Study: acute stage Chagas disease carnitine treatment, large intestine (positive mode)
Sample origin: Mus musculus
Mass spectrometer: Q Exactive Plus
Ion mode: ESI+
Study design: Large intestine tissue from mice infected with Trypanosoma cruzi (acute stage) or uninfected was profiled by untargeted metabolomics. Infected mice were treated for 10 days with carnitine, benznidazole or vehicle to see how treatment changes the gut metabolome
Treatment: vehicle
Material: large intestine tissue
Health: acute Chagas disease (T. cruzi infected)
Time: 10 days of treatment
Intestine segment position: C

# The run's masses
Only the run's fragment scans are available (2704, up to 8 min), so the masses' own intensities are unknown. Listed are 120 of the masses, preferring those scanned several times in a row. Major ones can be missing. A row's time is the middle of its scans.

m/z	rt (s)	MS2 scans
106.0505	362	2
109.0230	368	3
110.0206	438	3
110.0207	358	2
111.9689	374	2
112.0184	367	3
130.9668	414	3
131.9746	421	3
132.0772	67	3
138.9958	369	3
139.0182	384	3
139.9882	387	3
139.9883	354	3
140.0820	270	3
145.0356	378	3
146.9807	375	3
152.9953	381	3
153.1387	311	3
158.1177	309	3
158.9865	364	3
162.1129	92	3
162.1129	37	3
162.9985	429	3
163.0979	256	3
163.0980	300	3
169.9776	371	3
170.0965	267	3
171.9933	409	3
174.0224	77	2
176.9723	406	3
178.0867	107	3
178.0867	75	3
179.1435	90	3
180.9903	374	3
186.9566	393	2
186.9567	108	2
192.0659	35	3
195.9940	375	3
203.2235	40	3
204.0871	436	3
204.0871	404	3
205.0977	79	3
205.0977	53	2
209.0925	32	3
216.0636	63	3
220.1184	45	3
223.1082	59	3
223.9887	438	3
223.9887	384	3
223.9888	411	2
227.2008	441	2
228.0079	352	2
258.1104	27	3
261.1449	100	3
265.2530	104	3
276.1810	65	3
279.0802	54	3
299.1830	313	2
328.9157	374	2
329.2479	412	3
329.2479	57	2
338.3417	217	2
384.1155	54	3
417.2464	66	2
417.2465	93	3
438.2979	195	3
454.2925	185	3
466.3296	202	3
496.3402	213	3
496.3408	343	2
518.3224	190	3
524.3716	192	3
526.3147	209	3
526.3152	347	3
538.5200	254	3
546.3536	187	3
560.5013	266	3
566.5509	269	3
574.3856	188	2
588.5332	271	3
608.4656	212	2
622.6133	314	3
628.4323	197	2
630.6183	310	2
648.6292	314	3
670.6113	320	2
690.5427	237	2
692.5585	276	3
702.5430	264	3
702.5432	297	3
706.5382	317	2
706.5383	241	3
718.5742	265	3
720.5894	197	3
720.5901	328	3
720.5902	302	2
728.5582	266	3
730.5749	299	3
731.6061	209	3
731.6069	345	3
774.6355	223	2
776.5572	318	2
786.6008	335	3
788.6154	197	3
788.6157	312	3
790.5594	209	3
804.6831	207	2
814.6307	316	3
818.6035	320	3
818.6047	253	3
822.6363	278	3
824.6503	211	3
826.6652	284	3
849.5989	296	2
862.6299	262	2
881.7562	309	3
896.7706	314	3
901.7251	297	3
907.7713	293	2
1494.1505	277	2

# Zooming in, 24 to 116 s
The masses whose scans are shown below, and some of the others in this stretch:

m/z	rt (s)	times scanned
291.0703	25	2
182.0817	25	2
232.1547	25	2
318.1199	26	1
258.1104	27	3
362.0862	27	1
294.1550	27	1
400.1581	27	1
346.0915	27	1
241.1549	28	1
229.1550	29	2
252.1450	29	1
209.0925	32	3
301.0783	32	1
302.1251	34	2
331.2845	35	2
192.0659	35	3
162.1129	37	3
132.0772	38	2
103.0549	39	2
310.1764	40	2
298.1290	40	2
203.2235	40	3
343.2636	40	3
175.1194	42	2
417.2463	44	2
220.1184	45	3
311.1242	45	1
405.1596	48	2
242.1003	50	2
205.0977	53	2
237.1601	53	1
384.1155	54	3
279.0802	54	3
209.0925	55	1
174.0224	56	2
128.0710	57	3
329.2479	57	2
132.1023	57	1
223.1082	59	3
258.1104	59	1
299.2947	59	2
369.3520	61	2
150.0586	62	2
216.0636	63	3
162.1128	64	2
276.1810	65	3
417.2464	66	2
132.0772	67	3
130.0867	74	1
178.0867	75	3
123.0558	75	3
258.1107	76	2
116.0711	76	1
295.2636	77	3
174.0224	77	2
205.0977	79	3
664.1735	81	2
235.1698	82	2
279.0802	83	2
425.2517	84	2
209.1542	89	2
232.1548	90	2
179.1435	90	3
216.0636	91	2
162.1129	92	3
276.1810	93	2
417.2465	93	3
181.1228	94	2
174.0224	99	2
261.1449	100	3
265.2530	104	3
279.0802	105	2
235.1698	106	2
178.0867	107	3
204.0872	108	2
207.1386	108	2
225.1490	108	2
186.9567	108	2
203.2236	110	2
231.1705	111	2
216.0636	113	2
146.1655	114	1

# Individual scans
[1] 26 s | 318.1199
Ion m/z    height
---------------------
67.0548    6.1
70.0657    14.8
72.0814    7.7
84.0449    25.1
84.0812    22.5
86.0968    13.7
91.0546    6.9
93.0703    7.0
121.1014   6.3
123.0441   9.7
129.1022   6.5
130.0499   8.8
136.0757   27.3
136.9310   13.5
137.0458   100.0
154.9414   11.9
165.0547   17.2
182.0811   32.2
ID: Fragments with one fitting formula: 130.0499 C5H8NO3+, 121.1014 C9H13+, 93.0703 C7H9+, 91.0546 C7H7+, 86.0968 C5H12N+, 84.0812 C5H10N+, 84.0449 C4H6NO+, 72.0814 C4H10N+, 70.0657 C4H8N+, 67.0548 C5H7+. Formula candidates: C14H24NO3S2+, score 0.20.

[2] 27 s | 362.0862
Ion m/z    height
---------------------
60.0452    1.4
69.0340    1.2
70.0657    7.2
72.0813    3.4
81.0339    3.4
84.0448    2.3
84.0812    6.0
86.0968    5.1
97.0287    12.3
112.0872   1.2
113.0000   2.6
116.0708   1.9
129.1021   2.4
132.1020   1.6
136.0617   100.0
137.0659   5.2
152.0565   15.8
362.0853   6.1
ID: Ion C11H17N5O7P+, likely [M+H]+ of C11H16N5O7P; structure open. Confidence 0.95.
Assigned peaks:
70.0657 C4H8N+
84.0812 C5H10N+
86.0968 C5H12N+
97.0287 C5H5O2+
362.0853 C11H17N5O7P+ precursor

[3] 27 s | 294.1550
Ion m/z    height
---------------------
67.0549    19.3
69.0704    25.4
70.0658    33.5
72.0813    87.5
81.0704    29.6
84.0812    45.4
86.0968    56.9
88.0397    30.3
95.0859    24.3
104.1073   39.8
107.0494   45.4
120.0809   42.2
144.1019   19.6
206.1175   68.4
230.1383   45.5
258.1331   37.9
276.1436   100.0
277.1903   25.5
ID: Ion C12H24NO7+, likely [M+H]+ of C12H23NO7; structure open. Confidence 0.82.
Assigned peaks:
67.0549 C5H7+
69.0704 C5H9+
70.0658 C4H8N+
72.0813 C4H10N+
81.0704 C6H9+
84.0812 C5H10N+
86.0968 C5H12N+
88.0397 C3H6NO2+
95.0859 C7H11+ loss of C5H13NO7
104.1073 C5H14NO+ loss of C7H10O6
107.0494 C7H7O+
120.0809 C8H10N+
144.1019 C7H14NO2+ loss of C5H10O5
230.1383 C11H20NO4+ loss of CH2O2 + H2O
258.1331 C12H20NO5+ loss of 2 H2O
276.1436 C12H22NO6+ loss of H2O

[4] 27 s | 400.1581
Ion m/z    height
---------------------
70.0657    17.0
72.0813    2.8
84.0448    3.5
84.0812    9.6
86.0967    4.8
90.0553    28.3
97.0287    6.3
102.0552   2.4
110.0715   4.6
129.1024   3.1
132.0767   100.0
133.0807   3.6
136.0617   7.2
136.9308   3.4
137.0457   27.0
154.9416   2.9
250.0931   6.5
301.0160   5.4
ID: Fragments with one fitting formula: 97.0287 C5H5O2+, 90.0553 C3H8NO2+, 84.0812 C5H10N+, 70.0657 C4H8N+.

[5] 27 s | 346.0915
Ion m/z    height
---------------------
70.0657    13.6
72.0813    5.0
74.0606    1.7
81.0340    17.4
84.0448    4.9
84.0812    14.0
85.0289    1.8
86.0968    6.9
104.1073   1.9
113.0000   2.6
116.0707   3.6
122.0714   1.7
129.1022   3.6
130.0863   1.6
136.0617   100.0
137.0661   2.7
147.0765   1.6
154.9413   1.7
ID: [M+H]+ of C11H16N5O6P; a weak lead is COP(=O)(O)OCC1OC(n2cnc3c(N)ncnc32)CC1O or something close to it. Confidence 0.51. Likely class: Purine nucleotides.
Structure candidates for C11H16N5O6P [M+H]+, most likely first:
13% COP(=O)(O)OCC1OC(n2cnc3c(N)ncnc32)CC1O
13% COC1CC(n2cnc3c(N)ncnc32)OC1COP(=O)(O)O
74% other
Assigned peaks:
70.0657 C4H8N+
72.0813 C4H10N+
81.0340 C5H5O+
84.0448 C4H6NO+
84.0812 C5H10N+
86.0968 C5H12N+

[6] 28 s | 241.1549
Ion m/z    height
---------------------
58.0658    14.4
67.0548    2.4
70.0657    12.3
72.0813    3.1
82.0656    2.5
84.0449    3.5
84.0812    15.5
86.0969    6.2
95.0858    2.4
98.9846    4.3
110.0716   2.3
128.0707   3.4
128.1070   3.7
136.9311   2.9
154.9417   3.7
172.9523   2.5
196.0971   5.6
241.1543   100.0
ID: Tentative composition C12H21N2O3+. Confidence 0.57.
Assigned peaks:
58.0658 C3H8N+ loss of C9H13NO3
67.0548 C5H7+ loss of C7H14N2O3
70.0657 C4H8N+ loss of C8H13NO3
72.0813 C4H10N+ loss of C8H11NO3
82.0656 C5H8N+ loss of C7H13NO3
84.0449 C4H6NO+ loss of C8H15NO2
84.0812 C5H10N+ loss of C7H11NO3
86.0969 C5H12N+ loss of C7H9NO3
95.0858 C7H11+ loss of C5H10N2O3
128.0707 C6H10NO2+ loss of C6H11NO
128.1070 C7H14NO+ loss of C5H7NO2
196.0971 C10H14NO3+ loss of C2H7N
241.1543 C12H21N2O3+ precursor

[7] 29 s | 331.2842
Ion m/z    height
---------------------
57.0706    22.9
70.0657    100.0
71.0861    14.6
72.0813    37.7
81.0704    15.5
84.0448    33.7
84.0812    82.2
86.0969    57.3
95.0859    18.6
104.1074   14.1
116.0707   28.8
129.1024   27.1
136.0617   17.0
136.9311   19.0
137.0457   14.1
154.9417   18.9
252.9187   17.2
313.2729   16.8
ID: Fragments with one fitting formula: 116.0707 C5H10NO2+, 104.1074 C5H14NO+, 95.0859 C7H11+, 86.0969 C5H12N+, 84.0812 C5H10N+, 84.0448 C4H6NO+, 81.0704 C6H9+, 72.0813 C4H10N+, 71.0861 C5H11+, 70.0657 C4H8N+, 57.0706 C4H9+.

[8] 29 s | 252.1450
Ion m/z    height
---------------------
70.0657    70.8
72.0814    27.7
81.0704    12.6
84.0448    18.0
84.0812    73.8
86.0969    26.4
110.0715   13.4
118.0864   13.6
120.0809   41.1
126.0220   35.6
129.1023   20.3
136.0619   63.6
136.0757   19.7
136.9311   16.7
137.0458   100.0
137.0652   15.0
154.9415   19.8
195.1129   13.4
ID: Neutral losses: C6H12O6 to 72.0814. Fragments with one fitting formula: 118.0864 C5H12NO2+, 110.0715 C5H8N3+, 86.0969 C5H12N+, 84.0812 C5H10N+, 72.0814 C4H10N+, 70.0657 C4H8N+. Formula candidates: C11H18N5O2+, score 0.15.

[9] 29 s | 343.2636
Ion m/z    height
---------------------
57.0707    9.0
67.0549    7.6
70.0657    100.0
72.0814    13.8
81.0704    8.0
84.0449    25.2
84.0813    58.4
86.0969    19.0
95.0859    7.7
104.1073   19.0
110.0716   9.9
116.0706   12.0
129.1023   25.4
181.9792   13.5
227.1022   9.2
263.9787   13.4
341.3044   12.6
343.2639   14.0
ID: Fragments with one fitting formula: 116.0706 C5H10NO2+, 110.0716 C5H8N3+, 104.1073 C5H14NO+, 95.0859 C7H11+, 86.0969 C5H12N+, 84.0813 C5H10N+, 84.0449 C4H6NO+, 81.0704 C6H9+, 72.0814 C4H10N+, 70.0657 C4H8N+, 67.0549 C5H7+, 57.0707 C4H9+.

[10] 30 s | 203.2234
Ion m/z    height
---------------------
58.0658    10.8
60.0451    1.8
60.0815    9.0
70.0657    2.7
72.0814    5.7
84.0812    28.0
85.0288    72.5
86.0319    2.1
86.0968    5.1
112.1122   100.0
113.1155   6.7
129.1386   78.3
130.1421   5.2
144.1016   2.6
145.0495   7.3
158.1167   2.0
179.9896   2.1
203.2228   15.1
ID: Best structure, with high confidence: Spermine, NCCCNCCCCNCCCN (C10H26N4, [M+H]+). Some main peaks are unassigned, so the spectrum may be mixed.

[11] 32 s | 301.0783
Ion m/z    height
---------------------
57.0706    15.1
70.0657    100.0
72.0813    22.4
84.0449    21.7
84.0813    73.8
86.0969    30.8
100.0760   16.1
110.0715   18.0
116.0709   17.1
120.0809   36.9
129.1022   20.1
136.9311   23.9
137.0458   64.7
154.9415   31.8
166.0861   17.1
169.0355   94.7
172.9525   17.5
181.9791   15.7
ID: Neutral losses: C5H8O4 to 169.0355. Formula candidates: C10H13N4O7+, score 0.64. Top candidate: [M+H]+ of C10H12N4O7. Assuming C10H13N4O7+: fragments: 166.0861 C9H12NO2+, 137.0458 C5H5N4O+, 120.0809 C8H10N+, 116.0709 C5H10NO2+, 110.0715 C5H8N3+, 100.0760 C5H10NO+, 84.0813 C5H10N+, 84.0449 C4H6NO+, 72.0813 C4H10N+, 70.0657 C4H8N+, 57.0706 C4H9+.

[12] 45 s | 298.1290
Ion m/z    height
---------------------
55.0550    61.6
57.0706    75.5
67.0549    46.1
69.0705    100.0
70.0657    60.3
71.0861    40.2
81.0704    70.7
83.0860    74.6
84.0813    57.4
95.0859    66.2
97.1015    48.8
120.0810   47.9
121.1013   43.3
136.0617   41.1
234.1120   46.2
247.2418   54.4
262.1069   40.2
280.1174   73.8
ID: Ion C14H20NO6+, likely [M+H]+ of C14H19NO6; structure open. This scan alone may not settle the call. Confidence 0.71.
Assigned peaks:
55.0550 C4H7+
57.0706 C4H9+
67.0549 C5H7+
69.0705 C5H9+
70.0657 C4H8N+
71.0861 C5H11+
81.0704 C6H9+
83.0860 C6H11+
84.0813 C5H10N+
95.0859 C7H11+
97.1015 C7H13+
120.0810 C8H10N+ loss of C6H10O6
121.1013 C9H13+ loss of C5H7NO6
136.0617 C4H10NO4+ loss of C10H10O2
234.1120 C13H16NO3+ loss of CH2O2 + H2O
262.1069 C14H16NO4+ loss of 2 H2O
280.1174 C14H18NO5+ loss of H2O

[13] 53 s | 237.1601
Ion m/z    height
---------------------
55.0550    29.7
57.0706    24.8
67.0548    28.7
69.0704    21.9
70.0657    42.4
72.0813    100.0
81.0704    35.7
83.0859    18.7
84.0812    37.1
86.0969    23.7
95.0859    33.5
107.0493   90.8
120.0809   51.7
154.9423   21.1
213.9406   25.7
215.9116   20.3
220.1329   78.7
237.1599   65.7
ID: Tentative composition C13H21N2O2+. Confidence 0.66.
Structure candidates for C13H20N2O2 [M+H]+, most likely first:
44% N-(4-aminobutyl)-3-(4-hydroxyphenyl)propanimidic acid, NCCCCNC(=O)CCc1ccc(O)cc1
56% other
Assigned peaks:
55.0550 C4H7+ loss of C9H14N2O2
57.0706 C4H9+ loss of C9H12N2O2
67.0548 C5H7+ loss of C8H14N2O2
69.0704 C5H9+ loss of C8H12N2O2
70.0657 C4H8N+ loss of C9H13NO2
72.0813 C4H10N+ loss of C9H11NO2
81.0704 C6H9+ loss of C7H12N2O2
83.0859 C6H11+ loss of C7H10N2O2
84.0812 C5H10N+ loss of C8H11NO2
86.0969 C5H12N+ loss of C8H9NO2
95.0859 C7H11+ loss of C6H10N2O2
107.0493 C7H7O+ loss of C6H14N2O
120.0809 C8H10N+ loss of C5H11NO2
220.1329 C13H18NO2+ loss of NH3
237.1599 C13H21N2O2+ precursor

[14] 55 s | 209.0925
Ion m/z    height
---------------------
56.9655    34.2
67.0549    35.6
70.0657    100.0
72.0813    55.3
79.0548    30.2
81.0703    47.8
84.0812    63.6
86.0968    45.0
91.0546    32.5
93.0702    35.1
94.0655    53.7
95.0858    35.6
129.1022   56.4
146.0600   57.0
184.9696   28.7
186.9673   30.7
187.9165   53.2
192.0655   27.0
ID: Best structure, with high confidence: Kynurenine, Nc1ccccc1C(=O)CC(N)C(=O)O (C10H12N2O3, [M+H]+). Confidence 0.93.
Structure candidates for C10H12N2O3 [M+H]+, most likely first:
93% Kynurenine, Nc1ccccc1C(=O)CC(N)C(=O)O
7% other
Assigned peaks:
67.0549 C5H7+ loss of C5H6N2O3
70.0657 C4H8N+ loss of C6H5NO3
72.0813 C4H10N+ loss of C6H3NO3
79.0548 C6H7+ loss of C4H6N2O3
81.0703 C6H9+ loss of C4H4N2O3
84.0812 C5H10N+ loss of C5H3NO3
91.0546 C7H7+ loss of C3H6N2O3
93.0702 C7H9+ loss of C3H4N2O3
94.0655 C6H8N+ (piece *c1ccccc1N)
95.0858 C7H11+ loss of C3H2N2O3
146.0600 C9H8NO+ loss of CH5NO2
192.0655 C10H10NO3+ loss of NH3

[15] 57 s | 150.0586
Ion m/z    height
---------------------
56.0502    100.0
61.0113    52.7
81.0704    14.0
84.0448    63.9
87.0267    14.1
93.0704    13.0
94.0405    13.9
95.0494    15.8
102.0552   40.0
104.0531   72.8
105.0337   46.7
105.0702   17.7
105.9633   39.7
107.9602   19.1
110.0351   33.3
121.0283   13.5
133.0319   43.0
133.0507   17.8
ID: Composition C5H12NO2S+; not identified further. Confidence 1.00. Likely class: Carboxylic acids and derivatives.
Assigned peaks:
56.0502 C3H6N+ loss of C2H6O2S
61.0113 C2H5S+ loss of C3H7NO2
84.0448 C4H6NO+
87.0267 C4H7S+ loss of CH5NO2
102.0552 C4H8NO2+ loss of CH4S
104.0531 C4H10NS+ loss of CH2O2
133.0319 C5H9O2S+ loss of NH3

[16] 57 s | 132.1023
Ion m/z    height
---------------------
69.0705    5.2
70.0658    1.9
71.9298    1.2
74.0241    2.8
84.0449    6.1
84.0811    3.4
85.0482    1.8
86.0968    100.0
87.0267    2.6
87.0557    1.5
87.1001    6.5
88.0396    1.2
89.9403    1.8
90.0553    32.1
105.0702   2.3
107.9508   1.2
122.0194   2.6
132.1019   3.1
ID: Ion C6H14NO2+, likely [M+H]+ of C6H13NO2; structure open. Confidence 1.00. Likely class: Carboxylic acids and derivatives.
Structure candidates for C6H13NO2 [M+H]+, most likely first:
32% Leucine, CC(C)CC(N)C(=O)O
5% Isoleucine, CCC(C)C(N)C(=O)O
63% other
Assigned peaks:
69.0705 C5H9+ loss of CH5NO2
84.0449 C4H6NO+
86.0968 C5H12N+ loss of CH2O2
90.0553 C3H8NO2+ loss of C3H6
132.1019 C6H14NO2+ precursor

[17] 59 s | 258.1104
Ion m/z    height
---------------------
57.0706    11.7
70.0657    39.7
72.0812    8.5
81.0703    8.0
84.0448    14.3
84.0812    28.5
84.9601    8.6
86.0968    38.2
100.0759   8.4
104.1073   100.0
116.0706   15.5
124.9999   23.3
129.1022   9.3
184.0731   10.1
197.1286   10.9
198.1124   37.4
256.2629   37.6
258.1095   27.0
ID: Composition C8H21NO6P+; not identified further. Confidence 0.92.
Assigned peaks:
57.0706 C4H9+
70.0657 C4H8N+
72.0812 C4H10N+ loss of C4H11O6P
81.0703 C6H9+
84.0448 C4H6NO+
84.0812 C5H10N+
86.0968 C5H12N+ loss of C3H9O6P
100.0759 C5H10NO+
104.1073 C5H14NO+ loss of C3H7O5P
116.0706 C5H10NO2+
124.9999 C2H6O4P+ loss of C6H15NO2
184.0731 C5H15NO4P+ loss of C3H6O2
258.1095 C8H21NO6P+ precursor

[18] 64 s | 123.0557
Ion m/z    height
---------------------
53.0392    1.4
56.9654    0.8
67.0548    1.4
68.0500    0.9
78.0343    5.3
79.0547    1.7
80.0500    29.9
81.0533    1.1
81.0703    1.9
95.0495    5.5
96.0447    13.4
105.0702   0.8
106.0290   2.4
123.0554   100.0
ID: [M+H]+, C6H6N2O, NC(=O)c1cccnc1, Nicotinamide [level 2] The spectrum does not separate it from Isonicotinamide (NC(=O)c1ccncc1). Class: Organoheterocyclic compounds > Pyridines and derivatives.
Assigned peaks:
53.0392 C4H5+ loss of C2H2N2O
68.0500 C4H6N+ loss of C2HNO
78.0343 C5H4N+ loss of CH3NO
80.0500 C5H6N+ loss of HNCO
96.0447 C5H6NO+ loss of HCN
106.0290 C6H4NO+ loss of NH3
123.0554 C6H7N2O+ precursor

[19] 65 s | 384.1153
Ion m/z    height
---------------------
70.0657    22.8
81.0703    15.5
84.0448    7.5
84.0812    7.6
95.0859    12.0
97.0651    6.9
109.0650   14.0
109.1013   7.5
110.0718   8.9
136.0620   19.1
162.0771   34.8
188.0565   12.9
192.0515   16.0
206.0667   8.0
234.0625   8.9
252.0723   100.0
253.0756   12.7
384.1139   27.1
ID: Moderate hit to S-N6-succinyladenosine, O=C(O)CC(Nc1ncnc2c1ncn2C1OC(CO)C(O)C1O)C(=O)O; C14H17N5O8 as [M+H]+. The formula is firmer than the structure. (Nucleosides, nucleotides, and analogues > Purine nucleosides).
Assigned peaks:
136.0620 C5H6N5+
384.1139 C14H18N5O8+ precursor

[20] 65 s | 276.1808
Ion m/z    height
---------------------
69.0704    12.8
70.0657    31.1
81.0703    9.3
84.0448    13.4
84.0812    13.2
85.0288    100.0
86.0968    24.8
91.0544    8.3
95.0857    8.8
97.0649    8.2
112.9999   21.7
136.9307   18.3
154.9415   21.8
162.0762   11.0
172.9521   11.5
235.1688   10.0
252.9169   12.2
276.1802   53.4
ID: acylcarnitine; CAR 6:0;O; C13H25NO5; [M+H]+. Only the carbons, unsaturation and extra oxygens of the chain are known.
Assigned peaks:
69.0704 C5H9+
70.0657 C4H8N+
81.0703 C6H9+ loss of C7H17NO5
84.0448 C4H6NO+ loss of C9H20O4
84.0812 C5H10N+ loss of C8H16O5
85.0288 C4H5O2+ loss of C9H21NO3
86.0968 C5H12N+ loss of C8H14O5
91.0544 C7H7+
95.0857 C7H11+ loss of C6H15NO5
97.0649 C6H9O+ loss of C7H17NO4
162.0762 C6H12NO4+ loss of C7H14O
276.1802 C13H26NO5+ precursor

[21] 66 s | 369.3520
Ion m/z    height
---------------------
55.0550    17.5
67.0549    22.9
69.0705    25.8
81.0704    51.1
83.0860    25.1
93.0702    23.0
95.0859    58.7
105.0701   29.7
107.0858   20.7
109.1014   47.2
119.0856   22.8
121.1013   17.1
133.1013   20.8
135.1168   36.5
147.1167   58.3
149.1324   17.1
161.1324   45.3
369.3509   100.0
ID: Composition C27H45+; not identified further. Confidence 1.00. Likely class: Steroids and steroid derivatives.
Assigned peaks:
55.0550 C4H7+
67.0549 C5H7+
69.0705 C5H9+
81.0704 C6H9+
83.0860 C6H11+
93.0702 C7H9+
95.0859 C7H11+
105.0701 C8H9+
107.0858 C8H11+
109.1014 C8H13+
119.0856 C9H11+
121.1013 C9H13+
133.1013 C10H13+
135.1168 C10H15+
147.1167 C11H15+
149.1324 C11H17+
161.1324 C12H17+
369.3509 C27H45+ precursor

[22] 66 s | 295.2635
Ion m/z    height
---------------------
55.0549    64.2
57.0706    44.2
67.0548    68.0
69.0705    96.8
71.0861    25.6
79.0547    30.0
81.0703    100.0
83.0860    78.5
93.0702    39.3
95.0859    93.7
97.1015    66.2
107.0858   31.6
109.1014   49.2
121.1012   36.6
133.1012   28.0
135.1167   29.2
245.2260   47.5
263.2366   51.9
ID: C19H36O3, seen as [M+H-H2O]+: FA 18:1;O methyl ester. Class: fatty acid ester.
Assigned peaks:
55.0549 C4H7+
57.0706 C4H9+
67.0548 C5H7+
69.0705 C5H9+
71.0861 C5H11+
79.0547 C6H7+
81.0703 C6H9+
83.0860 C6H11+
93.0702 C7H9+
95.0859 C7H11+
97.1015 C7H13+ loss of C12H22O2
107.0858 C8H11+ loss of C11H24O2
109.1014 C8H13+ loss of C11H22O2
121.1012 C9H13+ loss of C10H22O2
133.1012 C10H13+
135.1167 C10H15+ loss of C9H20O2
245.2260 C18H29+
263.2366 C18H31O+ loss of CH4O

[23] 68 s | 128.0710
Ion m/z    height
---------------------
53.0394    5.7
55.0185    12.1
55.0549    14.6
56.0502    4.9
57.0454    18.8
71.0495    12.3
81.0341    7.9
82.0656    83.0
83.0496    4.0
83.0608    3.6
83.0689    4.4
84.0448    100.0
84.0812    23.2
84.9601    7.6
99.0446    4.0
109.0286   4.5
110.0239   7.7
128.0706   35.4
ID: Composition C6H10NO2+; not identified further. Confidence 1.00.
Assigned peaks:
53.0394 C4H5+ loss of C2H5NO2
55.0185 C3H3O+ loss of C3H7NO
55.0549 C4H7+ loss of C2H3NO2
56.0502 C3H6N+ loss of C3H4O2
71.0495 C4H7O+ loss of C2H3NO
81.0341 C5H5O+ loss of CH5NO
82.0656 C5H8N+ loss of CH2O2
84.0448 C4H6NO+ loss of C2H4O
84.0812 C5H10N+ loss of CO2
128.0706 C6H10NO2+ precursor

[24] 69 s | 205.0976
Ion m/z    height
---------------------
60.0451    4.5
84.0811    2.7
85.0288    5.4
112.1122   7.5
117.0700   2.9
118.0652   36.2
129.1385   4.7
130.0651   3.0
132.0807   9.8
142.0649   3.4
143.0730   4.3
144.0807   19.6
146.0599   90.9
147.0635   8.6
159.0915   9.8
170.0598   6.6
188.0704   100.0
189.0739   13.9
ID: Putatively Tryptophan (C11H12N2O2, [M+H]+): c12ccccc1[nH]cc2CC(N)C(=O)O. Belongs to Organoheterocyclic compounds / Indoles and derivatives.
Assigned peaks:
117.0700 C9H9+ loss of C2H4N2O2
118.0652 C8H8N+ (piece *c1c[nH]c2ccccc12)
130.0651 C9H8N+ indolylmethyl (quinolinium)
132.0807 C9H10N+ (piece *Cc1c[nH]c2ccccc12)
142.0649 C10H8N+ loss of CH5NO2
144.0807 C10H10N+ loss of CH3NO2
146.0599 C9H8NO+ loss of C2H5NO
159.0915 C10H11N2+ tryptophan immonium
170.0598 C11H8NO+ loss of H2O + NH3
188.0704 C11H10NO2+ loss of NH3

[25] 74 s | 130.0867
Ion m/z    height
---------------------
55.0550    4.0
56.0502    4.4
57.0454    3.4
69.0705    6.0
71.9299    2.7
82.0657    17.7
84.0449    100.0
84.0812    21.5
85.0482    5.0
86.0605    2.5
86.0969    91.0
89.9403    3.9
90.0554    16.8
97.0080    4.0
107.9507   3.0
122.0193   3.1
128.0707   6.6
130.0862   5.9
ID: Composition C6H12NO2+; not identified further. Confidence 0.99.
Assigned peaks:
56.0502 C3H6N+ loss of C3H6O2
69.0705 C5H9+ loss of CH3NO2
82.0657 C5H8N+ loss of CH4O2
84.0449 C4H6NO+ loss of C2H6O
84.0812 C5H10N+ loss of CH2O2
86.0969 C5H12N+ loss of CO2
90.0554 C3H8NO2+ loss of C3H4
130.0862 C6H12NO2+ precursor

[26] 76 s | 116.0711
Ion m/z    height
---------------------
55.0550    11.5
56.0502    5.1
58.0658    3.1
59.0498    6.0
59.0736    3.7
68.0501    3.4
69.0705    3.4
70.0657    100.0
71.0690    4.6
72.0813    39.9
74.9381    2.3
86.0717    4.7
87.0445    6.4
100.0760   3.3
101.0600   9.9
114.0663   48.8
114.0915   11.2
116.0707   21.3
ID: Ion C5H10NO2+, likely [M+H]+ of C5H9NO2; structure open. Confidence 0.95. Likely class: Carboxylic acids and derivatives.
Structure candidates for C5H9NO2 [M+H]+, most likely first:
34% Proline, O=C(O)C1CCCN1
4% 2-imino-3-methylbutanoic acid, CC(C)C(=N)C(=O)O
3% 2-(prop-1-enylamino)acetic acid, CC=CNCC(=O)O
59% other
Assigned peaks:
55.0550 C4H7+ loss of CH3NO2
56.0502 C3H6N+ loss of C2H4O2
59.0498 C3H7O+ loss of C2H3NO
70.0657 C4H8N+ loss of CH2O2
72.0813 C4H10N+ loss of CO2
87.0445 C4H7O2+ loss of CH3N
116.0707 C5H10NO2+ precursor

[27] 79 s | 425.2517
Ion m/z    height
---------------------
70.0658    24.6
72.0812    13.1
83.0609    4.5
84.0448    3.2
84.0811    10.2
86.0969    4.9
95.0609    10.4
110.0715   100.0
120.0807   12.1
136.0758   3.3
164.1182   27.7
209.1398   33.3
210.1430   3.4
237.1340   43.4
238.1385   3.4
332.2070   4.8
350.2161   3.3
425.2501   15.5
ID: Ion C19H33N6O5+, likely [M+H]+ of C19H32N6O5; structure open. Confidence 0.92. Likely class: Polypeptides.
Structure candidates for C19H32N6O5 [M+H]+, most likely first:
12% CCC(C)C(NC(=O)C(NC(=O)C(N)Cc1cnc[nH]1)C(C)C)C(=O)NCC(=O)O (in silico)
7% CC(C)CC(NC(=O)C(NC(=O)C(N)Cc1cnc[nH]1)C(C)C)C(=O)NCC(=O)O (in silico)
81% other
Assigned peaks:
70.0658 C4H8N+
72.0812 C4H10N+
83.0609 C4H7N2+
84.0811 C5H10N+
86.0969 C5H12N+
95.0609 C5H7N2+
110.0715 C5H8N3+
120.0807 C8H10N+
164.1182 C9H14N3+
237.1340 C11H17N4O2+ loss of C8H16N2O3
425.2501 C19H33N6O5+ precursor

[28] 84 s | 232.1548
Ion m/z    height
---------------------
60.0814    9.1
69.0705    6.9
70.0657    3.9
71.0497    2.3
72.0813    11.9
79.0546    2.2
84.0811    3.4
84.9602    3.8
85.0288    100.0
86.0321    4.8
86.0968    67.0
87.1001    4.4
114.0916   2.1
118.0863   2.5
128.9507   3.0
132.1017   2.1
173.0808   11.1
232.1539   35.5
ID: Level 3: CAR 4:0 | C11H21NO4 | [M+H]+. The spectrum gives chain length, not branching or attachment site.
Assigned peaks:
60.0814 C3H10N+ loss of C8H12O4
69.0705 C5H9+ loss of C6H13NO4
72.0813 C4H10N+ loss of C7H12O4
85.0288 C4H5O2+ loss of C7H17NO2
86.0968 C5H12N+ loss of C6H10O4
173.0808 C8H13O4+ loss of C3H9N
232.1539 C11H22NO4+ precursor

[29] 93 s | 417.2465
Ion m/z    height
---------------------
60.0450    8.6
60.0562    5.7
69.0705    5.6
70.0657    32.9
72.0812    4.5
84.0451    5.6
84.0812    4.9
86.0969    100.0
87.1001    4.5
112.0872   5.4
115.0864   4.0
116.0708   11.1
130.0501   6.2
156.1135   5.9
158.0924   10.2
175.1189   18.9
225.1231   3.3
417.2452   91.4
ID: Ion C17H33N6O6+, likely [M+H]+ of C17H32N6O6; structure open. Confidence 0.99. Likely class: Polypeptides.
Assigned peaks:
60.0450 C2H6NO+
69.0705 C5H9+
70.0657 C4H8N+
72.0812 C4H10N+
84.0451 C4H6NO+
84.0812 C5H10N+
86.0969 C5H12N+
112.0872 C5H10N3+
115.0864 C5H11N2O+
116.0708 C5H10NO2+
130.0501 C5H8NO3+
156.1135 C7H14N3O+
158.0924 C6H12N3O2+
175.1189 C6H15N4O2+
417.2452 C17H33N6O6+ precursor

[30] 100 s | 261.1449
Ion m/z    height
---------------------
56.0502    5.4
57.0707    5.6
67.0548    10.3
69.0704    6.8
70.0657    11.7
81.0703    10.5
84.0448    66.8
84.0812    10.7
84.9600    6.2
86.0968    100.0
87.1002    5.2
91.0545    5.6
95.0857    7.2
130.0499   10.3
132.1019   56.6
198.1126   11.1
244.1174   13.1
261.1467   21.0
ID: Level 3: C11H20N2O5 | [M+H]+ | gamma-Glutamylleucine or isomer | CC(C)CC(NC(=O)CCC(N)C(=O)O)C(=O)O. Compound class: Organic acids and derivatives > Carboxylic acids and derivatives.
Assigned peaks:
56.0502 C3H6N+
84.0448 C4H6NO+ loss of C7H15NO4
86.0968 C5H12N+ loss of C6H9NO5
130.0499 C5H8NO3+ loss of C6H13NO2
132.1019 C6H14NO2+ loss of C5H7NO3
198.1126 C10H16NO3+ loss of CH5NO2
244.1174 C11H18NO5+ loss of NH3
261.1467 C11H21N2O5+ precursor

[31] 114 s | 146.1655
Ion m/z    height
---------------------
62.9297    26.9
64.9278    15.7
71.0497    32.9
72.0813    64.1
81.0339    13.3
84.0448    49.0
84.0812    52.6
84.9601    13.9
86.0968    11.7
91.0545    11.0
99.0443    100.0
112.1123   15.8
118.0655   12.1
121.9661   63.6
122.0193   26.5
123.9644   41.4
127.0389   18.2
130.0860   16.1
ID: Composition C7H20N3+; not identified further. Some main peaks are unassigned, so the spectrum may be mixed.

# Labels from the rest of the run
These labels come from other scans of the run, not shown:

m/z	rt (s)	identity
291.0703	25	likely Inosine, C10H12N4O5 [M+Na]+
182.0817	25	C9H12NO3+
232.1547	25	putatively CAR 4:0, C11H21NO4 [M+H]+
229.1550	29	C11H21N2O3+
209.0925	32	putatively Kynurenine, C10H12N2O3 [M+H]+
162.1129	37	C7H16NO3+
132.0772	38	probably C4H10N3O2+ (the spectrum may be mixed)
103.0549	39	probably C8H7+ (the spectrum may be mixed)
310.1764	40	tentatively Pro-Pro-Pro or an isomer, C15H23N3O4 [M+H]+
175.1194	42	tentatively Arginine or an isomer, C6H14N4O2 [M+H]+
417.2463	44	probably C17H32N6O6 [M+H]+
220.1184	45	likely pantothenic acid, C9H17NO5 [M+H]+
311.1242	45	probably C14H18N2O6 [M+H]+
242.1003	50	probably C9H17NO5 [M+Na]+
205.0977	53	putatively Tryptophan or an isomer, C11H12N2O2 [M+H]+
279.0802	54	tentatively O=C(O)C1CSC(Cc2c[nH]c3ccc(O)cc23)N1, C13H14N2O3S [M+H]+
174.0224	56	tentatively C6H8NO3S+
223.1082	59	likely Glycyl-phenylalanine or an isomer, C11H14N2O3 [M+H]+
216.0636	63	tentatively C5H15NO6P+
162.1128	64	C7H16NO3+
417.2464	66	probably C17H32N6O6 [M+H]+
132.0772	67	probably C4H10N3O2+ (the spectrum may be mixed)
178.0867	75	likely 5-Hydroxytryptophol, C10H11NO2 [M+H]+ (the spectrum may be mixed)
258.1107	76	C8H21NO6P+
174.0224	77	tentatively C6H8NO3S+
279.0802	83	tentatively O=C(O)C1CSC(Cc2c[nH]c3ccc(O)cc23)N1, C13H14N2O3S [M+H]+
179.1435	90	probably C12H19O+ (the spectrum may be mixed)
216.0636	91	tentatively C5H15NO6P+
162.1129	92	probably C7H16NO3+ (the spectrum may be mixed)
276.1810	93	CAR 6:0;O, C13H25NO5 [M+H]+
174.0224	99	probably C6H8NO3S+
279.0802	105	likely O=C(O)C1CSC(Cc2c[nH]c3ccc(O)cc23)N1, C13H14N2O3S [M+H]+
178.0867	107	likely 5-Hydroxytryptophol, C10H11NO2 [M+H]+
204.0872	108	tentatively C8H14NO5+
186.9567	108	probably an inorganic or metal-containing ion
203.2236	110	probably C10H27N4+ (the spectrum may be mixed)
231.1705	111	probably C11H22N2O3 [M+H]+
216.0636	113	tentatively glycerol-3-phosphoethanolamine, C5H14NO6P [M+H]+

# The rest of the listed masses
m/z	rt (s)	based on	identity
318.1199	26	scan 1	not assigned
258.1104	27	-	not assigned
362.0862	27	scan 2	probably C11H16N5O7P [M+H]+
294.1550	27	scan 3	probably C12H23NO7 [M+H]+
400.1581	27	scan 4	not assigned
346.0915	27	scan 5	tentatively COP(=O)(O)OCC1OC(n2cnc3c(N)ncnc32)CC1O or an isomer, C11H16N5O6P [M+H]+
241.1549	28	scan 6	tentatively C12H21N2O3+
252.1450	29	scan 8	not assigned
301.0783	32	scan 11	not assigned
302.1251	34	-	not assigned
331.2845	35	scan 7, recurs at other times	not assigned (perhaps background, or a peak's tail)
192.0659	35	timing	probably [M+H-NH3]+ of the molecule that gives 209.0925 (putatively Kynurenine)
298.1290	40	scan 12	probably C14H19NO6 [M+H]+
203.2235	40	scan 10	likely Spermine, C10H26N4 [M+H]+ (the spectrum may be mixed)
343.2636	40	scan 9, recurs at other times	not assigned (perhaps background, or a peak's tail)
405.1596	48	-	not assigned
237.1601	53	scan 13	tentatively C13H21N2O2+
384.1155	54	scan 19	tentatively S-N6-succinyladenosine or an isomer, C14H17N5O8 [M+H]+
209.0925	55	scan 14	Kynurenine, C10H12N2O3 [M+H]+
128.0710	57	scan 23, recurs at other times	C6H10NO2+ (perhaps background, or a peak's tail)
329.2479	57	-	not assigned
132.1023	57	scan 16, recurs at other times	probably C6H13NO2 [M+H]+ (perhaps background, or a peak's tail)
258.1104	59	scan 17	C8H21NO6P+
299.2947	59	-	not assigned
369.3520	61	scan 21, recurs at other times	C27H45+ (perhaps background, or a peak's tail)
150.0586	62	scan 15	C5H12NO2S+
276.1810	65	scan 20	CAR 6:0;O, C13H25NO5 [M+H]+
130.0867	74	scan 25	C6H12NO2+
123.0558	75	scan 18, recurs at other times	putatively Nicotinamide or an isomer, C6H6N2O [M+H]+ (perhaps background, or a peak's tail)
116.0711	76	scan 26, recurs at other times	probably C5H9NO2 [M+H]+ (perhaps background, or a peak's tail)
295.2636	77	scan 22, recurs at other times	putatively FA 18:1;O methyl ester, C19H36O3 [M+H-H2O]+ (perhaps background, or a peak's tail)
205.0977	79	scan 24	putatively Tryptophan, C11H12N2O2 [M+H]+
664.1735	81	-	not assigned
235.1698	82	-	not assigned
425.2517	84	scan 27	probably C19H32N6O5 [M+H]+
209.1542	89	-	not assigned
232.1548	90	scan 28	CAR 4:0, C11H21NO4 [M+H]+
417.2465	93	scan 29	probably C17H32N6O6 [M+H]+
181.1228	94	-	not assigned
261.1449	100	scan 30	tentatively gamma-Glutamylleucine or an isomer, C11H20N2O5 [M+H]+
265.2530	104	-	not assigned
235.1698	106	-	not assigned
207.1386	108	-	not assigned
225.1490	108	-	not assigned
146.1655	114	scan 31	probably C7H20N3+ (the spectrum may be mixed)

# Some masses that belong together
- At 32 s, 2 masses probably come from one molecule, putatively Kynurenine (C10H12N2O3): 209.0925 [M+H]+ and 192.0659 [M+H-NH3]+.